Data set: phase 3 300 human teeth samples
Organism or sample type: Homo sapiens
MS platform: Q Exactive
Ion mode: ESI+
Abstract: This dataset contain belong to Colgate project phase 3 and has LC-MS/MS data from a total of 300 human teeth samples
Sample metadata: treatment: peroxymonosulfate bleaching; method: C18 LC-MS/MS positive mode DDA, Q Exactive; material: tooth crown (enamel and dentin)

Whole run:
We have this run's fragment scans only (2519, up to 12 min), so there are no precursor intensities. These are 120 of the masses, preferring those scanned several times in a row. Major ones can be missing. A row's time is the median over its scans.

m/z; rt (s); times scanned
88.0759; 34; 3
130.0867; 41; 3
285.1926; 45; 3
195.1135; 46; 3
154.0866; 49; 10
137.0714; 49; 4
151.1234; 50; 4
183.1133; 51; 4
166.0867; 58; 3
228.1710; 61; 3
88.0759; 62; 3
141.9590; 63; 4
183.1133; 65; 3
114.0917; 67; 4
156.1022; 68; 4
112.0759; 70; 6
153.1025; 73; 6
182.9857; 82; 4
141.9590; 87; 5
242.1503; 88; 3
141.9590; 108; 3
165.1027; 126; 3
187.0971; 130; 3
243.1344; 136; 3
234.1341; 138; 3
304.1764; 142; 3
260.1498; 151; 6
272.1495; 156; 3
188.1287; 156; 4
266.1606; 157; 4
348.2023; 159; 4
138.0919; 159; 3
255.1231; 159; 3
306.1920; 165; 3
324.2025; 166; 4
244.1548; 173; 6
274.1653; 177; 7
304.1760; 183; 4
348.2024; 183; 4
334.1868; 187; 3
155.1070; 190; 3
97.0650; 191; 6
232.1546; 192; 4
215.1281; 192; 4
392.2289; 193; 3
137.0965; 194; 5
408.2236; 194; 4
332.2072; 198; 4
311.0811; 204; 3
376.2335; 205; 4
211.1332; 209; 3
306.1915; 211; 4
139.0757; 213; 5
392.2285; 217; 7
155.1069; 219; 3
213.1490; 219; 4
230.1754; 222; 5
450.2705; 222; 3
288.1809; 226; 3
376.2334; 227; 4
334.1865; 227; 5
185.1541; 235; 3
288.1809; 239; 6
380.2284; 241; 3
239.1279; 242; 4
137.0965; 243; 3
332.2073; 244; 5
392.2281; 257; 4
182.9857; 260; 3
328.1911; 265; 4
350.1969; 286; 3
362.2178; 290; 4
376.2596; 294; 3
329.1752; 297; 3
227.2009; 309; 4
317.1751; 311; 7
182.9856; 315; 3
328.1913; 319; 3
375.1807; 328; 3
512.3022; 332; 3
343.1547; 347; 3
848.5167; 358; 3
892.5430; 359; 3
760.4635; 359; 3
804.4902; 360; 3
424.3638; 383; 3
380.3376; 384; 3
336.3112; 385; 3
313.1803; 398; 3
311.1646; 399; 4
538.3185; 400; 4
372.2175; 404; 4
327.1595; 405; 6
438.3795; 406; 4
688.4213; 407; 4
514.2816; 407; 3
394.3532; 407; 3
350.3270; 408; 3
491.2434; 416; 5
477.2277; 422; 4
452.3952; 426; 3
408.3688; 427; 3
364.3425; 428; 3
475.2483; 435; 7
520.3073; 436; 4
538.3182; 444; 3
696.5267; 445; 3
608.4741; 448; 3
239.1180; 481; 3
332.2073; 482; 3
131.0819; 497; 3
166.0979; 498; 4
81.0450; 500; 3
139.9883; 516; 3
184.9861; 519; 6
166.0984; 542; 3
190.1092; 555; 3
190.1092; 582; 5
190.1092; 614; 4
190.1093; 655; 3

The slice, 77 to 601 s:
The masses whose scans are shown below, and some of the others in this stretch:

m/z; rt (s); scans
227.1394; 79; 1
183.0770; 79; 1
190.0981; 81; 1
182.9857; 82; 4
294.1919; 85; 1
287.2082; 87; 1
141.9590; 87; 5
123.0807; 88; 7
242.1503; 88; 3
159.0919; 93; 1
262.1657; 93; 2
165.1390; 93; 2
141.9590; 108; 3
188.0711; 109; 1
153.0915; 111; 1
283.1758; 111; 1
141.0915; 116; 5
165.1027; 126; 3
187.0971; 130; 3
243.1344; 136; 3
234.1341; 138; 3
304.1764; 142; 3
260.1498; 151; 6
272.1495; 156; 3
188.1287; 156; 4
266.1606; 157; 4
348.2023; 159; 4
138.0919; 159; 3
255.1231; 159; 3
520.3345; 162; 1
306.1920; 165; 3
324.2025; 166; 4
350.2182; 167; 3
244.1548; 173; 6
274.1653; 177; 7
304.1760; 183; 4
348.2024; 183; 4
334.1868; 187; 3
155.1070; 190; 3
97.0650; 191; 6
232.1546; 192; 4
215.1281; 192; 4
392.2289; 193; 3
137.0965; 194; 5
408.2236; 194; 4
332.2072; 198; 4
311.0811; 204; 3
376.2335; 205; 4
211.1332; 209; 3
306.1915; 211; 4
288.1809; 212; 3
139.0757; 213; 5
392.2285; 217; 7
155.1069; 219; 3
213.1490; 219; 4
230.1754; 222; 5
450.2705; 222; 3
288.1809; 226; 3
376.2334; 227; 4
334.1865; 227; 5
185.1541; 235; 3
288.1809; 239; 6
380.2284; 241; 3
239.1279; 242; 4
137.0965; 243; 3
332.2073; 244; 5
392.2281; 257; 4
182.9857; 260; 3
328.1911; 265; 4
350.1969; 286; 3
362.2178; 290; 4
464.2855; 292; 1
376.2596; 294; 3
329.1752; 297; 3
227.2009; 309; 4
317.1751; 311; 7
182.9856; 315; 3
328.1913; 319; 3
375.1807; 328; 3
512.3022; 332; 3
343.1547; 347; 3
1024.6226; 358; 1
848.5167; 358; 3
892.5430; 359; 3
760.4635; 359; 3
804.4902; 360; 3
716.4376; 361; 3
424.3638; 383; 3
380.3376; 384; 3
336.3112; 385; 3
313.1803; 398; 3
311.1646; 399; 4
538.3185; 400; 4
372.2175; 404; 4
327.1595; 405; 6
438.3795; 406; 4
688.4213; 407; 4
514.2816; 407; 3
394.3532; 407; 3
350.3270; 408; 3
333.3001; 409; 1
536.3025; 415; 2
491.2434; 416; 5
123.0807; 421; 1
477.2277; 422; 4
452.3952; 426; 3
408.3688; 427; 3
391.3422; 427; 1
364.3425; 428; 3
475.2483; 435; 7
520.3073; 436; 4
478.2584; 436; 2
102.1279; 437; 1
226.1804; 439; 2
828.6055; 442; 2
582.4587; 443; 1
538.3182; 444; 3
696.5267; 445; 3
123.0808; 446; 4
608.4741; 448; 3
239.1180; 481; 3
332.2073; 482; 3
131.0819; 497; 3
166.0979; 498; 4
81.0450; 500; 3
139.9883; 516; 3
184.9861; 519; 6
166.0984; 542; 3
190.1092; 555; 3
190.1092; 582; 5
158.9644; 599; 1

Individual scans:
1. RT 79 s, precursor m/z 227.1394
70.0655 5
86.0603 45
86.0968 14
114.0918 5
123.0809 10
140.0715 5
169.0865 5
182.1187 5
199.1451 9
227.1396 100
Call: Tentatively cyclo(L-Leu-L-4-Hyp), CC(C)CC1NC(=O)C2CC(O)CN2C1=O or a related isomer (C11H18N2O3, [M+H]+). (p = 0.59).
Fragment ions:
227.1396: C11H19N2O3+ precursor
199.1451: C10H19N2O2+ (CO lost)
182.1187: C10H16NO2+ (CH3NO lost)
169.0865: C9H13O3+ (C2H6N2 lost)
140.0715: C7H10NO2+ (C4H9NO lost)
114.0918: C6H12NO+
86.0968: C5H12N+
86.0603: C4H8NO+
70.0655: C4H8N+
Candidates for C11H18N2O3 [M+H]+, with the chance of each:
0.20 cyclo(L-Leu-L-4-Hyp), CC(C)CC1NC(=O)C2CC(O)CN2C1=O
0.09 CC(C)CC1NC(=O)C2C(O)CCN2C1=O
0.04 CCC(C)C1NC(=O)C2CC(O)CN2C1=O
0.67 none of these

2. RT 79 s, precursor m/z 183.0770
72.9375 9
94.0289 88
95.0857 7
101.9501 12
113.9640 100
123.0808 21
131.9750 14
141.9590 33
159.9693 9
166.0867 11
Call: Likely formula C8H10N2O3 ([M+H]+, ion C8H11N2O3+). Much of the strong signal is not assigned to this ion.

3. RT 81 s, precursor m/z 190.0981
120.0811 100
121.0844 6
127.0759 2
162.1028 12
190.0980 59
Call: Ion formula C10H12N3O+; adduct and structure open. A better scan would help confirm this. (p = 0.95).
Fragment ions:
190.0980: C10H12N3O+ precursor
162.1028: C9H12N3+ (CO lost)
120.0811: C8H10N+ (C2H2N2O lost)

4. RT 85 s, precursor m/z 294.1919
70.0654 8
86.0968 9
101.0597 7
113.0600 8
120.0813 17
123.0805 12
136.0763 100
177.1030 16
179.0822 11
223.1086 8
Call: Fragments with one fitting formula: 101.0597 C5H9O2+, 86.0968 C5H12N+, 70.0654 C4H8N+. Tentative formulas, best first: C13H28NO6+, score 0.42. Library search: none.

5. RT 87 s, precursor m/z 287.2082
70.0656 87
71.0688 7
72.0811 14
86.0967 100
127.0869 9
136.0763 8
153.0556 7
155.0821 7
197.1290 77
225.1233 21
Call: Tentative formulas, best first: C13H27N4O3+, score 0.82. If right, neutral C13H26N4O3, [M+H]+. Assuming C13H27N4O3+: fragments: 197.1290 C10H17N2O2+, 155.0821 C7H11N2O2+, 153.0556 C8H9O3+, 136.0763 C8H10NO+, 127.0869 C6H11N2O+, 86.0967 C5H12N+, 72.0811 C4H10N+, 70.0656 C4H8N+. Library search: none.

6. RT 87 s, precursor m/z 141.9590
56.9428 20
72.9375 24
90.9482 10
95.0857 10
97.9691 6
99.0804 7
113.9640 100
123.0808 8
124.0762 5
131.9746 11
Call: Probably not a sample metabolite as such: iron adduct ion, FeC3H4NO2+. (p = 0.97)

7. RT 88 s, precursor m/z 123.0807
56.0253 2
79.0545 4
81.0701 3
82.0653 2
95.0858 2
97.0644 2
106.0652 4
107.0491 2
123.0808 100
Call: Ion formula C8H11O+; adduct and structure open. Possibly formed in the source. (p = 1.00).
Fragment ions:
107.0491: C7H7O+ (CH4 lost)
97.0644: C6H9O+ (C2H2 lost)
95.0858: C7H11+ (CO lost)
81.0701: C6H9+ (C2H2O lost)
79.0545: C6H7+ (C2H4O lost)

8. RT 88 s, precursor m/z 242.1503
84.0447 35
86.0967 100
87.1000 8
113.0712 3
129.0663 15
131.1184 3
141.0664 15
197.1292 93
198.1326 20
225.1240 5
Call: Tentatively CC(C)CC1NC(=O)C(CCC(N)=O)NC1=O or a related isomer (C11H19N3O3, [M+H]+). (p = 0.51).
Fragment ions:
225.1240: C11H17N2O3+ (NH3 lost)
197.1292: C10H17N2O2+ (CH3NO lost)
141.0664: C6H9N2O2+
129.0663: C5H9N2O2+
86.0967: C5H12N+
84.0447: C4H6NO+

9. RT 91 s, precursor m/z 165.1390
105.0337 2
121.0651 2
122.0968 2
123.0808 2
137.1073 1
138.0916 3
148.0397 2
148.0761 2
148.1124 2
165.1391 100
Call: Ion formula C10H17N2+; adduct and structure open. A better scan would help confirm this.

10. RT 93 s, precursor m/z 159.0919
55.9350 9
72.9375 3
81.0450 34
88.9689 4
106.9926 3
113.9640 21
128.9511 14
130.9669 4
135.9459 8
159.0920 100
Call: Likely formula C10H10N2 ([M+H]+, ion C10H11N2+).

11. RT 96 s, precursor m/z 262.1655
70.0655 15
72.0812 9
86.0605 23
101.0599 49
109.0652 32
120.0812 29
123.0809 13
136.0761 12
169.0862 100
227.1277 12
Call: Tentative composition C12H24NO5+. (p = 0.68).
Fragment ions:
227.1277: C12H19O4+ (H2O + NH3 lost)
169.0862: C9H13O3+
109.0652: C7H9O+
101.0599: C5H9O2+

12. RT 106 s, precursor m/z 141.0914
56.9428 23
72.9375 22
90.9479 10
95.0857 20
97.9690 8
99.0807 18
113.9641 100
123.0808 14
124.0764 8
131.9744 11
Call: Likely formula C8H12O2 ([M+H]+, ion C8H13O2+). Much of the strong signal is not assigned to this ion.

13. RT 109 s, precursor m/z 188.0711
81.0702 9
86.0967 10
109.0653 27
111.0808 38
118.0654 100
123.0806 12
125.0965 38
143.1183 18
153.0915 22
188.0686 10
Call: Ion formula C11H10NO2+; adduct and structure open.

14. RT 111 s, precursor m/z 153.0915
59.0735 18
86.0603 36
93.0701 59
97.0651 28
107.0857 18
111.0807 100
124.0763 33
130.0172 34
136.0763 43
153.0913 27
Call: Losses from the precursor: C2H2O to 111.0807, CH2O2 to 107.0857, C2H4O2 to 93.0701. Fragments with one fitting formula: 124.0763 C7H10NO+, 111.0807 C7H11O+, 107.0857 C8H11+, 97.0651 C6H9O+, 93.0701 C7H9+, 86.0603 C4H8NO+. Formula: undetermined. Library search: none.

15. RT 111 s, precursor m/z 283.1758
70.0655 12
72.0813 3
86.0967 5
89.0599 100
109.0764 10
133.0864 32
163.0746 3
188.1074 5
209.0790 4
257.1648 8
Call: Fragments with one fitting formula: 133.0864 C6H13O3+, 109.0764 C6H9N2+, 89.0599 C4H9O2+, 70.0655 C4H8N+. Commonly read as 133.0864 (polyethylene glycol unit), 89.0599 (polyethylene glycol unit), though other structures fit. Formula: undetermined. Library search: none.

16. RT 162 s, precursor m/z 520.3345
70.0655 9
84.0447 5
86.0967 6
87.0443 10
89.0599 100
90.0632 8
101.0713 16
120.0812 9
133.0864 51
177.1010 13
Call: Ion formula C22H50NO12+; adduct and structure open. (p = 0.98).
Fragment ions:
133.0864: C6H13O3+
89.0599: C4H9O2+
87.0443: C4H7O2+

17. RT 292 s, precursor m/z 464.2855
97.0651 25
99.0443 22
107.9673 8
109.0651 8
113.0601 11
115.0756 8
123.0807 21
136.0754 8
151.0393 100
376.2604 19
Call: Fragments with one fitting formula: 115.0756 C6H11O2+, 113.0601 C6H9O2+, 109.0651 C7H9O+, 99.0443 C5H7O2+, 97.0651 C6H9O+. Formula: undetermined. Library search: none.

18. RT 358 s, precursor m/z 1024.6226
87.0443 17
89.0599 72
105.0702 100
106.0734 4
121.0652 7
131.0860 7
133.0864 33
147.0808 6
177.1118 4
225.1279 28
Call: Fragments with one fitting formula: 133.0864 C6H13O3+, 131.0860 C10H11+, 121.0652 C8H9O+, 105.0702 C8H9+, 89.0599 C4H9O2+, 87.0443 C4H7O2+. Commonly read as 133.0864 (polyethylene glycol unit), 89.0599 (polyethylene glycol unit), though other structures fit. Formula: undetermined. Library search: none.

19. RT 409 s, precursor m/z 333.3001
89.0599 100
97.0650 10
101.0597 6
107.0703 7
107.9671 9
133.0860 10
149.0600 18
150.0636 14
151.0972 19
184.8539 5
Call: Tentatively 2-[2-(2-tridecoxyethoxy)ethoxy]ethanol, CCCCCCCCCCCCCOCCOCCOCCO or a related isomer (C19H40O4, [M+H]+). (p = 0.67).
Fragment ions:
151.0972: C6H15O4+
107.0703: C4H11O3+
101.0597: C5H9O2+
97.0650: C6H9O+

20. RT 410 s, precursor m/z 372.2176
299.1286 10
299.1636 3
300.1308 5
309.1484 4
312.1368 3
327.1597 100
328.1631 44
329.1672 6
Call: Tentative composition C22H30NO4+. (p = 0.69).
Fragment ions:
327.1597: C20H23O4+ (C2H7N lost)
299.1286: C18H19O4+ (C4H11N lost)

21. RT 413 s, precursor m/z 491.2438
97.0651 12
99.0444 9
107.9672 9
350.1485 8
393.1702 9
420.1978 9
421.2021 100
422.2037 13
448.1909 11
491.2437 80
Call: Fragments with one fitting formula: 99.0444 C5H7O2+, 97.0651 C6H9O+. Formula: undetermined. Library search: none.

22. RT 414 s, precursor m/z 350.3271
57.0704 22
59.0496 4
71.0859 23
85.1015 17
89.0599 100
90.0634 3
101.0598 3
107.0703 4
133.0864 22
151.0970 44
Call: Elutes with scan 19, and the two masses fit one molecule, C19H40O4, as [M+H]+ there and [M+NH4]+ here. Tentatively 2-[2-(2-tridecoxyethoxy)ethoxy]ethanol, CCCCCCCCCCCCCOCCOCCOCCO or a related isomer (C19H40O4, [M+NH4]+). (p = 0.57). Likely class: Organooxygen compounds.
Fragment ions:
151.0970: C6H15O4+
107.0703: C4H11O3+
85.1015: C6H13+
71.0859: C5H11+
57.0704: C4H9+

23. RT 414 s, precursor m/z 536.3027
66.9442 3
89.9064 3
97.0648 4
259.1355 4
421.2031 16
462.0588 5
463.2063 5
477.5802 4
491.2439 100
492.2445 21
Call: Losses from the precursor: C2H7N to 491.2439. Tentative formulas, best first: C32H42NO6+, score 0.21. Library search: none.

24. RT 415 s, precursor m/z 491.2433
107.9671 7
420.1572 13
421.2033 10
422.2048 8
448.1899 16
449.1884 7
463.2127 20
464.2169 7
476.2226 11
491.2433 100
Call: Losses from the precursor: C2H4 to 463.2127. Tentative formulas, best first: C30H35O6+, score 0.49. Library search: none.

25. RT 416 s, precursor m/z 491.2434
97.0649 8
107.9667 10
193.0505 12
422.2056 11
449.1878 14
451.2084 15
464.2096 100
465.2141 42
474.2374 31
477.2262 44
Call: Fragments with one fitting formula: 97.0649 C6H9O+. Formula: undetermined. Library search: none.

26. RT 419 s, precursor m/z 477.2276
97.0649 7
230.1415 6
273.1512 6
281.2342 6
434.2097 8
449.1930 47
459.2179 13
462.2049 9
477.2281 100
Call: Losses from the precursor: H2O to 459.2179. Fragments with one fitting formula: 97.0649 C6H9O+. Formula: undetermined. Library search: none.

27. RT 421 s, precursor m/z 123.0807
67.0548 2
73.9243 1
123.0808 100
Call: Ion formula C8H11O+; adduct and structure open. A better scan would help confirm this. (p = 0.97).
Fragment ions:
67.0548: C5H7+ (C3H4O lost)

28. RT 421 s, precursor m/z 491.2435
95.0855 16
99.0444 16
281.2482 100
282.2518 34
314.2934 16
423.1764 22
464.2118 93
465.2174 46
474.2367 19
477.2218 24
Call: Fragments with one fitting formula: 99.0444 C5H7O2+, 95.0855 C7H11+. Formula: undetermined. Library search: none.

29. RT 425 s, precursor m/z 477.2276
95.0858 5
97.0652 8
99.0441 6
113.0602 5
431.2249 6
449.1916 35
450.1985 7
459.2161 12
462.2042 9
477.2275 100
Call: Fragments with one fitting formula: 113.0602 C6H9O2+, 99.0441 C5H7O2+, 97.0652 C6H9O+, 95.0858 C7H11+. Formula: undetermined. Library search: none.

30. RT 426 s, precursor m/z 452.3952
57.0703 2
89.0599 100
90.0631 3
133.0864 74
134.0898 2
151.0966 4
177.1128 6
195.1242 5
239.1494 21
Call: Likely CCCCCCCCCCCCCCOCCOCCOCCOCCOCCO or a close isomer (C24H50O6, [M+NH4]+). (p = 0.74).
Fragment ions:
239.1494: C10H23O6+
195.1242: C8H19O5+
151.0966: C6H15O4+

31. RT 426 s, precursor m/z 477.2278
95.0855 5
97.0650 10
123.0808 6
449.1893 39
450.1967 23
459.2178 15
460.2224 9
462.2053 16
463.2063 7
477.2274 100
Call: Losses from the precursor: H2O to 459.2178. Fragments with one fitting formula: 97.0650 C6H9O+, 95.0855 C7H11+. Formula: undetermined. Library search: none.

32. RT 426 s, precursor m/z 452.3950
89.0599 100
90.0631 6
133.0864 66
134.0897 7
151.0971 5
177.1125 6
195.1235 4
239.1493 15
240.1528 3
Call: Likely CCCCCCCCCCCCCCOCCOCCOCCOCCOCCO or a close isomer (C24H50O6, [M+NH4]+). (p = 0.74). Likely class: Organooxygen compounds.
Fragment ions:
239.1493: C10H23O6+
195.1235: C8H19O5+
151.0971: C6H15O4+

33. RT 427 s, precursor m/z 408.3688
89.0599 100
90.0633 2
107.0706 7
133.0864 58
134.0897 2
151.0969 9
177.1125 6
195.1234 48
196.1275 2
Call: Tentatively 2-[2-[2-(2-tetradecoxyethoxy)ethoxy]ethoxy]ethanol, CCCCCCCCCCCCCCOCCOCCOCCOCCO or a related isomer (C22H46O5, [M+NH4]+). (p = 0.65).
Fragment ions:
195.1234: C8H19O5+
151.0969: C6H15O4+
107.0706: C4H11O3+

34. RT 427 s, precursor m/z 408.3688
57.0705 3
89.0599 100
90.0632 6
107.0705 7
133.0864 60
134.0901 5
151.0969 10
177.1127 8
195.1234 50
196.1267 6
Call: Tentatively 2-[2-[2-(2-tetradecoxyethoxy)ethoxy]ethoxy]ethanol, CCCCCCCCCCCCCCOCCOCCOCCOCCO or a related isomer (C22H46O5, [M+NH4]+). (p = 0.65).
Fragment ions:
195.1234: C8H19O5+
151.0969: C6H15O4+
107.0705: C4H11O3+

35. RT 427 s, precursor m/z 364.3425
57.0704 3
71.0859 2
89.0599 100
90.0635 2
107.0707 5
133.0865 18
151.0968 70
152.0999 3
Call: Tentatively 2-[2-(2-tetradecoxyethoxy)ethoxy]ethanol, CCCCCCCCCCCCCCOCCOCCOCCO or a related isomer (C20H42O4, [M+NH4]+). (p = 0.59).
Fragment ions:
151.0968: C6H15O4+
107.0707: C4H11O3+

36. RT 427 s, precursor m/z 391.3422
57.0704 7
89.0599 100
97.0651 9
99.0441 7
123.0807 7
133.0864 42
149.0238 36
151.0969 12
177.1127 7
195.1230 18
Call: Comes out with scan 33, and together they fit one molecule, C22H46O5, as [M+NH4]+ there and [M+H]+ here. Tentatively 2-[2-[2-(2-tetradecoxyethoxy)ethoxy]ethoxy]ethanol, CCCCCCCCCCCCCCOCCOCCOCCOCCO or a related isomer (C22H46O5, [M+H]+). (p = 0.69).
Fragment ions:
195.1230: C8H19O5+
151.0969: C6H15O4+
99.0441: C5H7O2+
97.0651: C6H9O+
57.0704: C4H9+

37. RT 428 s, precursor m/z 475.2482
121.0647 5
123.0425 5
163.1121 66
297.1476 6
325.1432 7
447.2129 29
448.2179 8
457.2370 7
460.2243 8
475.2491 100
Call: Losses from the precursor: H2O to 457.2370. Fragments with one fitting formula: 163.1121 C11H15O+. Formula: undetermined. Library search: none.

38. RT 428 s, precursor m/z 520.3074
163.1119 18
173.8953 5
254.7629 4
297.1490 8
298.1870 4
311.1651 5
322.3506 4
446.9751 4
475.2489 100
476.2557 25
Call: Losses from the precursor: C2H7N to 475.2489. Tentative formulas, best first: C32H42NO5+, score 0.53. If right, neutral C32H41NO5, [M+H]+. Assuming C32H42NO5+: fragment formulas: 475.2489 C30H35O5+, 311.1651 C20H23O3+, 297.1490 C19H21O3+, 163.1119 C11H15O+. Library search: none.

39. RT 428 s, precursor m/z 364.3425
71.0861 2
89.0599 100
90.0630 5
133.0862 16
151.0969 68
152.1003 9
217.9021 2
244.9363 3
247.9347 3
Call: Tentatively 2-[2-(2-tetradecoxyethoxy)ethoxy]ethanol, CCCCCCCCCCCCCCOCCOCCOCCO or a related isomer (C20H42O4, [M+NH4]+). (p = 0.59).
Fragment ions:
151.0969: C6H15O4+

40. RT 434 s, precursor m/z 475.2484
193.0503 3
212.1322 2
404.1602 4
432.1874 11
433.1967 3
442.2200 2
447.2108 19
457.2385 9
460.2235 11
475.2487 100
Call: Tentative composition C30H35O5+. Another ion of the same compound would help confirm this.

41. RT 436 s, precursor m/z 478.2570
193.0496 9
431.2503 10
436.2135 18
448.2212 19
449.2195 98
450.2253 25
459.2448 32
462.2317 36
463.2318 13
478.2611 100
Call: Formula: undetermined. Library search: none.

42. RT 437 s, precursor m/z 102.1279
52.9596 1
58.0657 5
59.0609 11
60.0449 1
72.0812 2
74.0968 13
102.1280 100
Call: [M+H]+ of C6H15N; best candidate, uncertain: Triethylamine, CCN(CC)CC. (p = 0.67). Likely class: Organonitrogen compounds.
Fragment ions:
102.1280: C6H16N+ precursor
74.0968: C4H12N+ (C2H4 lost)
72.0812: C4H10N+ (C2H6 lost)
58.0657: C3H8N+ (C3H8 lost)
Candidates for C6H15N [M+H]+, with the chance of each:
0.67 Triethylamine, CCN(CC)CC
0.33 none of these

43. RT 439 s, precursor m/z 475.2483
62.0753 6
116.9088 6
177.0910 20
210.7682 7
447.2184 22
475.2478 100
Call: Tentative composition C30H35O5+. Another ion of the same compound would help confirm this. (p = 0.79).
Fragment ions:
475.2478: C30H35O5+ precursor
447.2184: C28H31O5+ (C2H4 lost)
177.0910: C11H13O2+

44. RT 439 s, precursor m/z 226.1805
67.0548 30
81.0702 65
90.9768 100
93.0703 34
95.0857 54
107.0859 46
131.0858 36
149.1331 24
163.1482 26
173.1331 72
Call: Ion formula C13H24NO2+; adduct and structure open. (p = 1.00).
Fragment ions:
173.1331: C13H17+ (2 H2O + NH3 lost)
163.1482: C12H19+ (CH5NO2 lost)
149.1331: C11H17+ (C2H7NO2 lost)
131.0858: C10H11+
107.0859: C8H11+
95.0857: C7H11+
93.0703: C7H9+
81.0702: C6H9+
67.0548: C5H7+

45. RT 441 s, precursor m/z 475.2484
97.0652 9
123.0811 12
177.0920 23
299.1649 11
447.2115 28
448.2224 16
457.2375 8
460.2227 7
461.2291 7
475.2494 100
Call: Tentative composition C30H35O5+. Another ion of the same compound would help confirm this. (p = 0.82).
Fragment ions:
475.2494: C30H35O5+ precursor
457.2375: C30H33O4+ (H2O lost)
299.1649: C19H23O3+
177.0920: C11H13O2+
97.0652: C6H9O+

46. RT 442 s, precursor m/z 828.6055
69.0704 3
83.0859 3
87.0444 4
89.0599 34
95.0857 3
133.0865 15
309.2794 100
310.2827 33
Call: Tentatively CCCCCCCCC=CCCCCCCCC(=O)OCCOCCOCCOCCOCCOCCOCCOCCOCCOCCOCCOCCO or a related isomer (C42H82O14, [M+NH4]+). (p = 0.68).
Fragment ions:
309.2794: C20H37O2+
133.0865: C6H13O3+
89.0599: C4H9O2+

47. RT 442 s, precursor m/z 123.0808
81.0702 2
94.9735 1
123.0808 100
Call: Likely formula C8H10O ([M+H]+, ion C8H11O+). A better scan would help confirm this. (p = 0.82).
Fragment ions:
81.0702: C6H9+ (C2H2O lost)
Candidates for C8H10O [M+H]+, with the chance of each:
0.15 2,6-Xylenol, Cc1cccc(C)c1O
0.07 2,3-dimethylphenol, Cc1cccc(O)c1C
0.06 3,4-Xylenol, Cc1ccc(O)cc1C
0.05 2-Phenylethanol, OCCc1ccccc1
0.04 2,4-dimethylphenol, Cc1ccc(O)c(C)c1
0.63 none of these

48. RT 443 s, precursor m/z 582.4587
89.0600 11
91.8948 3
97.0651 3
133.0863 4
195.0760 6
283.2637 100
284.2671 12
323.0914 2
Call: Likely CCCCCCCCCCCCCCCC(=O)OCCOCCOCCOCCOCCOCCOCCO or a close isomer (C30H60O9, [M+NH4]+). (p = 0.73).
Fragment ions:
283.2637: C18H35O2+
89.0600: C4H9O2+

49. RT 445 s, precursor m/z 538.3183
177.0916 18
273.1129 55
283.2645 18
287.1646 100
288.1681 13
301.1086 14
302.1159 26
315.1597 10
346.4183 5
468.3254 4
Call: Tentative formulas, best first: C32H44NO6+, score 0.43. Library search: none.

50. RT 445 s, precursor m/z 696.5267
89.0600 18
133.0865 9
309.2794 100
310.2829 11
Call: Tentatively CCCCCCCCC=CCCCCCCCC(=O)OCCOCCOCCOCCOCCOCCOCCOCCOCCO or a related isomer (C36H70O11, [M+NH4]+). (p = 0.65). Likely class: Fatty Acyls.
Fragment ions:
309.2794: C20H37O2+
133.0865: C6H13O3+
89.0600: C4H9O2+

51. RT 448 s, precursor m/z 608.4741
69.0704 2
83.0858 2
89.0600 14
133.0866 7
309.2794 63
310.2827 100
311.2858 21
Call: Likely formula C32H62O9 ([M+NH4]+, ion C32H66NO9+). Much of the strong signal is not assigned to this ion.

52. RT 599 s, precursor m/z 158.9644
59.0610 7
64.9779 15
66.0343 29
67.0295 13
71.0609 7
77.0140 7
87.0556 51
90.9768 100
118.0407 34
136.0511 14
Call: Formula: undetermined. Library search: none.

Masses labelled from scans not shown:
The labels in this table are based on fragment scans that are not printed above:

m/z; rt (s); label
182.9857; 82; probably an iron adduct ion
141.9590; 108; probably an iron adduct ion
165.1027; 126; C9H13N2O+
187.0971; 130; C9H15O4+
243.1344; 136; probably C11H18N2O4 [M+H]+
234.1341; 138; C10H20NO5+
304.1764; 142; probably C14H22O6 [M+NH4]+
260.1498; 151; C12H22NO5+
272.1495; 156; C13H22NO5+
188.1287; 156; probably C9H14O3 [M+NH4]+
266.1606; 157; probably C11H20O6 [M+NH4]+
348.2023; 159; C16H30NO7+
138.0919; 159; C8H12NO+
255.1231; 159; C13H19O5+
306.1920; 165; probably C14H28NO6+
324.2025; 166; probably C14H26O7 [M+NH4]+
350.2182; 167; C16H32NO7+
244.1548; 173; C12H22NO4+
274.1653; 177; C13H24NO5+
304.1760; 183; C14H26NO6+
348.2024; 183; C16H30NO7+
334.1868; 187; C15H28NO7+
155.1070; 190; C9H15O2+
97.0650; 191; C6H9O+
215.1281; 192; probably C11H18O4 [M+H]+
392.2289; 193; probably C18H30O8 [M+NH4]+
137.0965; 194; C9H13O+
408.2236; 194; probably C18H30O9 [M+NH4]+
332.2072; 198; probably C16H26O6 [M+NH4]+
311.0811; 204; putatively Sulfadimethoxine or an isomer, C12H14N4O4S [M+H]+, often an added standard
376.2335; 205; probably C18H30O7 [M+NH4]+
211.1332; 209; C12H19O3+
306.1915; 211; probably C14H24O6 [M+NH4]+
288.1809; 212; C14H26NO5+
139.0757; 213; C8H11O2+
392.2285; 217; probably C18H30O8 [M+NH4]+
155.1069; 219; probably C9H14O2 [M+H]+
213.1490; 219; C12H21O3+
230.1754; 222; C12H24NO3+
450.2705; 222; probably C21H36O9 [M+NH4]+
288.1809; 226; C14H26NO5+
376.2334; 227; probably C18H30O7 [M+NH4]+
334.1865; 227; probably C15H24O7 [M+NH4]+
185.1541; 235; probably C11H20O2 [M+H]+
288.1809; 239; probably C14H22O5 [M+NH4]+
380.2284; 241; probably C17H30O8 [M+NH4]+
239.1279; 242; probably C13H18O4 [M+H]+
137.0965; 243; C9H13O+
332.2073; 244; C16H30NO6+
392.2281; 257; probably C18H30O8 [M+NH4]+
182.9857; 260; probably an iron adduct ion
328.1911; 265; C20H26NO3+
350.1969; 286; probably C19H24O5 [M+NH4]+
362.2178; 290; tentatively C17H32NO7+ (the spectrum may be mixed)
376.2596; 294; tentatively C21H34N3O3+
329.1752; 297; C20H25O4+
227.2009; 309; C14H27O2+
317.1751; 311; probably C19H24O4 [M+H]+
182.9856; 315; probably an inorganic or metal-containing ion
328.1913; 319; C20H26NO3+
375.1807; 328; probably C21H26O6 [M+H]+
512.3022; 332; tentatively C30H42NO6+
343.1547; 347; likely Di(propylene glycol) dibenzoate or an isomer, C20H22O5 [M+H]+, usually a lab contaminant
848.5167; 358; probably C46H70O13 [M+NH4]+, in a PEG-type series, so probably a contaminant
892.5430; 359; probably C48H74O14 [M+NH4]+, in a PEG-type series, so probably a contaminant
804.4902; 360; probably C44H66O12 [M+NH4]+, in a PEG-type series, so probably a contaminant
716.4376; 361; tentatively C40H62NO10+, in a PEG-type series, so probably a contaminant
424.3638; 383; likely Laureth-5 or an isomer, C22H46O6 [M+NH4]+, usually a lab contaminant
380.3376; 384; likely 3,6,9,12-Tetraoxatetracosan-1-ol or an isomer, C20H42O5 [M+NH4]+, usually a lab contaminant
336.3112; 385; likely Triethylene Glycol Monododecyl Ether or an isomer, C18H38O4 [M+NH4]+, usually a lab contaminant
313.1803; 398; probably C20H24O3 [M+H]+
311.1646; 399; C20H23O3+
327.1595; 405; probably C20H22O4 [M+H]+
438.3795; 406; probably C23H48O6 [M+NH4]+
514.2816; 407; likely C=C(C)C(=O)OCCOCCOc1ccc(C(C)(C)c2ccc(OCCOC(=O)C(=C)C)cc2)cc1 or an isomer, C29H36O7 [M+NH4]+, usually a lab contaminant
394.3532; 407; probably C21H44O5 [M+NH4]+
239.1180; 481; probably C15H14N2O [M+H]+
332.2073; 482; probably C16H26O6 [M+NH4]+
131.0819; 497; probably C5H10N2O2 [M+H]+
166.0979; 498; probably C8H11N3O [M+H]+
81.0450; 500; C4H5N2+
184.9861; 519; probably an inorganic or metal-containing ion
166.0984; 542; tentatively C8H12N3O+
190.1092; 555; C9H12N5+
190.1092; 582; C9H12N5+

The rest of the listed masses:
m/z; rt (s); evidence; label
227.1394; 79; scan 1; tentatively cyclo(L-Leu-L-4-Hyp) or an isomer, C11H18N2O3 [M+H]+
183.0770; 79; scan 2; probably C8H10N2O3 [M+H]+ (the spectrum may be mixed)
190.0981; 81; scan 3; probably C10H12N3O+
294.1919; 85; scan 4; no label
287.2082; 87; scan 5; no label
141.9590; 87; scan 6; probably an iron adduct ion
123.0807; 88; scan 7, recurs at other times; C8H11O+ (perhaps background, or a peak's tail)
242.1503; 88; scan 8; tentatively CC(C)CC1NC(=O)C(CCC(N)=O)NC1=O or an isomer, C11H19N3O3 [M+H]+
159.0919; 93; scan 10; probably C10H10N2 [M+H]+
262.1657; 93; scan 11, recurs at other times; tentatively C12H24NO5+ (perhaps background, or a peak's tail)
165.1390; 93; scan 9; probably C10H17N2+
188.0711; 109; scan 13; probably C11H10NO2+
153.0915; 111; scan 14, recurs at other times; no label (perhaps background, or a peak's tail)
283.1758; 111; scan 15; no label
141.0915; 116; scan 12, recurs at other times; probably C8H12O2 [M+H]+ (the spectrum may be mixed) (perhaps background, or a peak's tail)
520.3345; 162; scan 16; C22H50NO12+
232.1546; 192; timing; probably [M+NH4]+ of the molecule that gives 215.1281 (C11H18O4)
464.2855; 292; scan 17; no label
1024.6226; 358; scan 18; no label
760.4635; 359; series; likely a PEG-type polymer or detergent, one of a series with steps of C2H4O
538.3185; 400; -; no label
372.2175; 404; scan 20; tentatively C22H30NO4+
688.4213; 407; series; likely a PEG-type polymer or detergent, one of a series with steps of C2H4O
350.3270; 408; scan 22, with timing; probably [M+NH4]+ of the molecule that gives 333.3001 (tentatively 2-[2-(2-tridecoxyethoxy)ethoxy]ethanol or an isomer), usually a lab contaminant
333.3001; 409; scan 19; tentatively 2-[2-(2-tridecoxyethoxy)ethoxy]ethanol or an isomer, C19H40O4 [M+H]+, usually a lab contaminant
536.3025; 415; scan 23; no label
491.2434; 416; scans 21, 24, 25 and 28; no label
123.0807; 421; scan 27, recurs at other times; probably C8H11O+ (perhaps background, or a peak's tail)
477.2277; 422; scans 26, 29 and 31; no label
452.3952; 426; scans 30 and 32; likely CCCCCCCCCCCCCCOCCOCCOCCOCCOCCO or an isomer, C24H50O6 [M+NH4]+, usually a lab contaminant
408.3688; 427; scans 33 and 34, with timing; probably [M+NH4]+ of the molecule that gives 391.3422 (C22H46O5), usually a lab contaminant
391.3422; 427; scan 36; tentatively 2-[2-[2-(2-tetradecoxyethoxy)ethoxy]ethoxy]ethanol or an isomer, C22H46O5 [M+H]+, usually a lab contaminant
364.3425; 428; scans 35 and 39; tentatively 2-[2-(2-tetradecoxyethoxy)ethoxy]ethanol or an isomer, C20H42O4 [M+NH4]+, usually a lab contaminant
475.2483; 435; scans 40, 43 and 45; tentatively C30H35O5+
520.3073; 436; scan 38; no label
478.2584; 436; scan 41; no label
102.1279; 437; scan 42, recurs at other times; tentatively Triethylamine, C6H15N [M+H]+, usually a lab contaminant (perhaps background, or a peak's tail)
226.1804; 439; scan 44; C13H24NO2+
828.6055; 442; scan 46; tentatively CCCCCCCCC=CCCCCCCCC(=O)OCCOCCOCCOCCOCCOCCOCCOCCOCCOCCOCCOCCO or an isomer, C42H82O14 [M+NH4]+, usually a lab contaminant
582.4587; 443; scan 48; likely CCCCCCCCCCCCCCCC(=O)OCCOCCOCCOCCOCCOCCOCCO or an isomer, C30H60O9 [M+NH4]+, usually a lab contaminant
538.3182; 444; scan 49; no label
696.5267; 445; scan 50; tentatively CCCCCCCCC=CCCCCCCCC(=O)OCCOCCOCCOCCOCCOCCOCCOCCOCCO or an isomer, C36H70O11 [M+NH4]+, usually a lab contaminant
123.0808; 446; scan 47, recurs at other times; probably C8H10O [M+H]+ (perhaps background, or a peak's tail)
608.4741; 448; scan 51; probably C32H62O9 [M+NH4]+ (the spectrum may be mixed)
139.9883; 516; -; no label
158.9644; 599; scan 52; no label

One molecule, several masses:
- At 192 s, 2 masses probably come from one molecule, C11H18O4: 215.1281 [M+H]+ and 232.1546 [M+NH4]+.
- At 409 s, 2 masses probably come from one molecule, tentatively 2-[2-(2-tridecoxyethoxy)ethoxy]ethanol or an isomer (C19H40O4), usually a lab contaminant: 333.3001 [M+H]+ and 350.3270 [M+NH4]+.
- At 427 s, 2 masses probably come from one molecule, tentatively 2-[2-[2-(2-tetradecoxyethoxy)ethoxy]ethoxy]ethanol or an isomer (C22H46O5), usually a lab contaminant: 391.3422 [M+H]+ and 408.3688 [M+NH4]+.